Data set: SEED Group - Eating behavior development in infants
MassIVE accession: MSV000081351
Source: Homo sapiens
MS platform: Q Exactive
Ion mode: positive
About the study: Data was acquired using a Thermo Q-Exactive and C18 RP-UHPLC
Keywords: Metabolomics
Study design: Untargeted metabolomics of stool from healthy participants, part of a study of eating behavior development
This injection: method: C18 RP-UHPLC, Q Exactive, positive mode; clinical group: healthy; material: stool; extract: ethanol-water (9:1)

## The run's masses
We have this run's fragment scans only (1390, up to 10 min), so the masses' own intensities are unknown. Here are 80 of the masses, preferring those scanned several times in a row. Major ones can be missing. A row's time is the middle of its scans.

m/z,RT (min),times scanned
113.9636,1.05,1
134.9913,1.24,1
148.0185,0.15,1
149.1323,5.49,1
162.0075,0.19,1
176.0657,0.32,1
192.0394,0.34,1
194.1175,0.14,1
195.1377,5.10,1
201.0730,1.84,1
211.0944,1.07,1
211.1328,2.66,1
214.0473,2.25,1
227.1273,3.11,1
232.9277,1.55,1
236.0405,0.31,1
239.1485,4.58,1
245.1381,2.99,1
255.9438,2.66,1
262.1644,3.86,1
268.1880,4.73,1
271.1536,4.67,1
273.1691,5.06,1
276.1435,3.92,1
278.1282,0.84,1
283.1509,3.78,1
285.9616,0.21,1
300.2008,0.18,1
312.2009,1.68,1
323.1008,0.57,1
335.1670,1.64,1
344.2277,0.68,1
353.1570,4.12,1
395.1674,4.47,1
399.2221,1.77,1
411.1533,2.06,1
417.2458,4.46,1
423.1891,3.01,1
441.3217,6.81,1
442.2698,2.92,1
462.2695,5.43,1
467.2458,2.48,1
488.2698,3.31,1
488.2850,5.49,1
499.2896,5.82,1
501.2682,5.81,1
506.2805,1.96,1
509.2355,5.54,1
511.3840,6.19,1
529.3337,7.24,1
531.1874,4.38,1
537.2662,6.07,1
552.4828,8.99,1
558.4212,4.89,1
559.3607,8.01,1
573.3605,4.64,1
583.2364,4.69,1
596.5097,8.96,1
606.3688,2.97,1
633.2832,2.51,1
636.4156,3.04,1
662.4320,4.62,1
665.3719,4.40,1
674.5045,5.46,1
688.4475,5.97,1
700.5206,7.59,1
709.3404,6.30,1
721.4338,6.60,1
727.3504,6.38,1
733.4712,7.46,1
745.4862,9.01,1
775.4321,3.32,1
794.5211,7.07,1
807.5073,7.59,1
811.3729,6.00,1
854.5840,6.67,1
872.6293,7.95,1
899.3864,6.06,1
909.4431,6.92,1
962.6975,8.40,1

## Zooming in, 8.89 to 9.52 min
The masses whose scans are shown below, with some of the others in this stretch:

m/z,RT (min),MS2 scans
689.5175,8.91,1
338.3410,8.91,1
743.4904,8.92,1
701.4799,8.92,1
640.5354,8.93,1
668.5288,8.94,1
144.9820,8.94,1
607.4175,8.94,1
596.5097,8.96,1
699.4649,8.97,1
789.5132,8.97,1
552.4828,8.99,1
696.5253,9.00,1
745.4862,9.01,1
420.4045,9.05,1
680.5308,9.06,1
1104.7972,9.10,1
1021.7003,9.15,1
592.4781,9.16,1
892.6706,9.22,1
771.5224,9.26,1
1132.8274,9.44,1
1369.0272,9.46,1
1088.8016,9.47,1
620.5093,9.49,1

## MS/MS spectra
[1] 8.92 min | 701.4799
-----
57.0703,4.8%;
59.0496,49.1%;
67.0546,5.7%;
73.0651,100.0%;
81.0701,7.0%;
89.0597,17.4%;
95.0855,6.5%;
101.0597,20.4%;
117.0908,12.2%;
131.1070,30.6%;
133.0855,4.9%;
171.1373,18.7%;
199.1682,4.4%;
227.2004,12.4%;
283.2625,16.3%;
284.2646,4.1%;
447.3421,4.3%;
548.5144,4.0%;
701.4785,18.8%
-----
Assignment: Likely formula C36H70O11 ([M+Na]+, ion C36H70NaO11+). This ion alone may not settle the call.
Annotated peaks:
- 57.0703 = C4H9+
- 59.0496 = C3H7O+
- 67.0546 = C5H7+
- 73.0651 = C4H9O+
- 81.0701 = C6H9+
- 89.0597 = C4H9O2+
- 95.0855 = C7H11+
- 101.0597 = C5H9O2+
- 117.0908 = C6H13O2+
- 131.1070 = C7H15O2+
- 171.1373 = C10H19O2+
- 199.1682 = C12H23O2+
- 227.2004 = C14H27O2+
- 283.2625 = C18H35O2+
- 701.4785 = C36H70NaO11+ precursor

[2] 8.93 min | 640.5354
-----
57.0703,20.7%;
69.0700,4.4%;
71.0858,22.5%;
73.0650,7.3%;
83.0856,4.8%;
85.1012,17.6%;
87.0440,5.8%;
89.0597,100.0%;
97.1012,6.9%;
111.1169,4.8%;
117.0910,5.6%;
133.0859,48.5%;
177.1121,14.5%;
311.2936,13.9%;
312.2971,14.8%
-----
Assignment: Tentatively CCCCCCCCCCCCCCCCCCOCCOCCOCCOCCOCCOCCOCCOCCO or a related isomer (C34H70O9, [M+NH4]+). Class: Organooxygen compounds.
Annotated peaks:
- 57.0703 = C4H9+
- 69.0700 = C5H9+
- 71.0858 = C5H11+
- 73.0650 = C4H9O+
- 83.0856 = C6H11+
- 85.1012 = C6H13+
- 87.0440 = C4H7O2+
- 97.1012 = C7H13+
- 111.1169 = C8H15+
- 117.0910 = C6H13O2+
- 311.2936 = C20H39O2+

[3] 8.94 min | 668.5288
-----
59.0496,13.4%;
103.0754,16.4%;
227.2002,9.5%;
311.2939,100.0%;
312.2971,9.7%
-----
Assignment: Likely CCCCCCCCCCCCCCCCCC(=O)OCCOCCOCCOCCOCCOCCOCCOCCOC or a close isomer (C35H70O10, [M+NH4]+).
Annotated peaks:
- 59.0496 = C3H7O+
- 103.0754 = C5H11O2+
- 227.2002 = C14H27O2+
- 311.2939 = C20H39O2+

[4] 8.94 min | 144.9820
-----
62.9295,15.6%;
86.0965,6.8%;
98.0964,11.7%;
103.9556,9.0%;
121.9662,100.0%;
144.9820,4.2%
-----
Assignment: Likely inorganic or metal-containing ion.

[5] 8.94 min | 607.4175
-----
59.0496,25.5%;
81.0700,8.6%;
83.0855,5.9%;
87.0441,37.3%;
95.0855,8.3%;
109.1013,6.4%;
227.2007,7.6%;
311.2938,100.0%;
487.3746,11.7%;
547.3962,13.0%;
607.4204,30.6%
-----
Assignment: Likely formula C33H60O8 ([M+Na]+, ion C33H60NaO8+).
Annotated peaks:
- 59.0496 = C3H7O+
- 81.0700 = C6H9+
- 83.0855 = C6H11+
- 87.0441 = C4H7O2+
- 95.0855 = C7H11+
- 109.1013 = C8H13+
- 227.2007 = C14H27O2+
- 311.2938 = C20H39O2+
- 487.3746 = C29H52NaO4+
- 547.3962 = C31H56NaO6+ (loss of C2H4O2)
- 607.4204 = C33H60NaO8+ precursor

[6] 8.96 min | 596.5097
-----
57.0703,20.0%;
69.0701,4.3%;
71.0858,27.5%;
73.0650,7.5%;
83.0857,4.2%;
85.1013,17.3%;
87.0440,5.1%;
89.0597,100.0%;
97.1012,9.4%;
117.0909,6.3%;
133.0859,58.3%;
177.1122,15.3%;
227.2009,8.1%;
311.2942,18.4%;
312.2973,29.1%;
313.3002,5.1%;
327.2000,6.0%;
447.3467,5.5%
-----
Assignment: Tentatively CCCCCCCCCCCCCCCCCCOCCOCCOCCOCCOCCOCCOCCO or a related isomer (C32H66O8, [M+NH4]+). Class: Organooxygen compounds.
Annotated peaks:
- 57.0703 = C4H9+
- 69.0701 = C5H9+
- 71.0858 = C5H11+
- 73.0650 = C4H9O+
- 83.0857 = C6H11+
- 85.1013 = C6H13+
- 87.0440 = C4H7O2+
- 97.1012 = C7H13+
- 117.0909 = C6H13O2+
- 227.2009 = C14H27O2+
- 311.2942 = C20H39O2+
- 327.2000 = C14H31O8+

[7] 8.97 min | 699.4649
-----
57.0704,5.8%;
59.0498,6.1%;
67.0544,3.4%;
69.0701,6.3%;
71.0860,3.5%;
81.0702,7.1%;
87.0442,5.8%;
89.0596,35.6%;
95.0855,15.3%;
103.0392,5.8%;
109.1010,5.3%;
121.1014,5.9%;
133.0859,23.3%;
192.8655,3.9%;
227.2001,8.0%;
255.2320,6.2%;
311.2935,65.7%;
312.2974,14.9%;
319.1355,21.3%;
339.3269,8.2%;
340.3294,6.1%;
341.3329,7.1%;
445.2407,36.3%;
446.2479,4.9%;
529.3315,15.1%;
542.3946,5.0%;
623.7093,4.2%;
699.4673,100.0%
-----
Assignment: Fragments with one fitting formula: 121.1014 C9H13+, 109.1010 C8H13+, 103.0392 C4H7O3+, 95.0855 C7H11+, 89.0596 C4H9O2+, 87.0442 C4H7O2+, 81.0702 C6H9+, 71.0860 C5H11+, 69.0701 C5H9+, 67.0544 C5H7+, 59.0498 C3H7O+, 57.0704 C4H9+.

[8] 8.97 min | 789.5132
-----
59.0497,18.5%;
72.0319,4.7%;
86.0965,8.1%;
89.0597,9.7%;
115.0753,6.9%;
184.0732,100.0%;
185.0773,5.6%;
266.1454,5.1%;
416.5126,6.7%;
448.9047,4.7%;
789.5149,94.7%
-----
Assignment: Fragments with one fitting formula: 115.0753 C6H11O2+, 89.0597 C4H9O2+, 86.0965 C5H12N+, 59.0497 C3H7O+.

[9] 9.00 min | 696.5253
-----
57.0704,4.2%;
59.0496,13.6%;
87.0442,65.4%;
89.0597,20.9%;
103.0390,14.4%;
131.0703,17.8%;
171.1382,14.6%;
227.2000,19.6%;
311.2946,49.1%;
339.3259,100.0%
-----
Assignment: Elutes with scan 1, and the two masses fit one molecule, C36H70O11, as [M+Na]+ there and [M+NH4]+ here. That would make the ion C36H74NO11+.
Annotated peaks:
- 57.0704 = C4H9+
- 59.0496 = C3H7O+
- 87.0442 = C4H7O2+
- 89.0597 = C4H9O2+
- 103.0390 = C4H7O3+
- 131.0703 = C6H11O3+
- 171.1382 = C10H19O2+
- 227.2000 = C14H27O2+
- 311.2946 = C20H39O2+
- 339.3259 = C22H43O2+
Possible structures for C36H70O11 [M+NH4]+ (probability):
- CCCCCCCCCCCCCCCCCC(=O)OCCOCCOCCOCCOCCOCCOCCOCCC(=O)OC: 0.12
- CCCCCCCCCCCCCCCCCC(=O)OCCOCCOCCOCCOCCOCCOCCOCC(=O)OCC (in silico): 0.03
- other: 0.85

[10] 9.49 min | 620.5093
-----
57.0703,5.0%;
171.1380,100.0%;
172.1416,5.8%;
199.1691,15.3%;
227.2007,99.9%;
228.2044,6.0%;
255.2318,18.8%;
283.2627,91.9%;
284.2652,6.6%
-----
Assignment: Ion formula C34H70NO8+; adduct and structure open. Class: Fatty Acyls.
Annotated peaks:
- 57.0703 = C4H9+
- 171.1380 = C10H19O2+
- 199.1691 = C12H23O2+
- 227.2007 = C14H27O2+
- 255.2318 = C16H31O2+
- 283.2627 = C18H35O2+

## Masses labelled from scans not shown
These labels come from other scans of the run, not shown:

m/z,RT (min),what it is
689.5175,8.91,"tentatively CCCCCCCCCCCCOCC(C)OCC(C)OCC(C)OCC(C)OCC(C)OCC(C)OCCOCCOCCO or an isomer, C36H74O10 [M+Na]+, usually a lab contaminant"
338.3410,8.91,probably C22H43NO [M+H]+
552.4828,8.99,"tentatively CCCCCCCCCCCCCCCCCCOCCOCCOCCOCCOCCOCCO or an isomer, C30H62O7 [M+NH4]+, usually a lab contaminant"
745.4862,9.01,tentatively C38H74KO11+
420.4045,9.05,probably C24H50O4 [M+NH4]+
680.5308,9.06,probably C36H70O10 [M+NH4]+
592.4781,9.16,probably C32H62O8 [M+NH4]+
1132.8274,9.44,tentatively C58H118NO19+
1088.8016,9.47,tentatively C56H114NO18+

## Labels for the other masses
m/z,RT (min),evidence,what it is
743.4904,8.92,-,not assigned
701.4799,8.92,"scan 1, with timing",probably [M+Na]+ of the molecule that gives 696.5253 (C36H70O11)
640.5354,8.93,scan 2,"tentatively CCCCCCCCCCCCCCCCCCOCCOCCOCCOCCOCCOCCOCCOCCO or an isomer, C34H70O9 [M+NH4]+, usually a lab contaminant"
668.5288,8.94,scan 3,"likely CCCCCCCCCCCCCCCCCC(=O)OCCOCCOCCOCCOCCOCCOCCOCCOC or an isomer, C35H70O10 [M+NH4]+, usually a lab contaminant"
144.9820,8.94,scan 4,probably an inorganic or metal-containing ion
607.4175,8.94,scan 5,probably C33H60O8 [M+Na]+
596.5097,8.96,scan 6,"tentatively CCCCCCCCCCCCCCCCCCOCCOCCOCCOCCOCCOCCOCCO or an isomer, C32H66O8 [M+NH4]+, usually a lab contaminant"
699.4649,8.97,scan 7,not assigned
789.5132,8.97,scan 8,not assigned
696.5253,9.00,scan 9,probably C36H70O11 [M+NH4]+
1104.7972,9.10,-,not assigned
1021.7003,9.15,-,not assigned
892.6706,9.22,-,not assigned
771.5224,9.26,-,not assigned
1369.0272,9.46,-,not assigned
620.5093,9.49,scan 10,C34H70NO8+

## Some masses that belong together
- At 9.00 min, 2 masses probably come from one molecule, C36H70O11: 696.5253 [M+NH4]+ and 701.4799 [M+Na]+.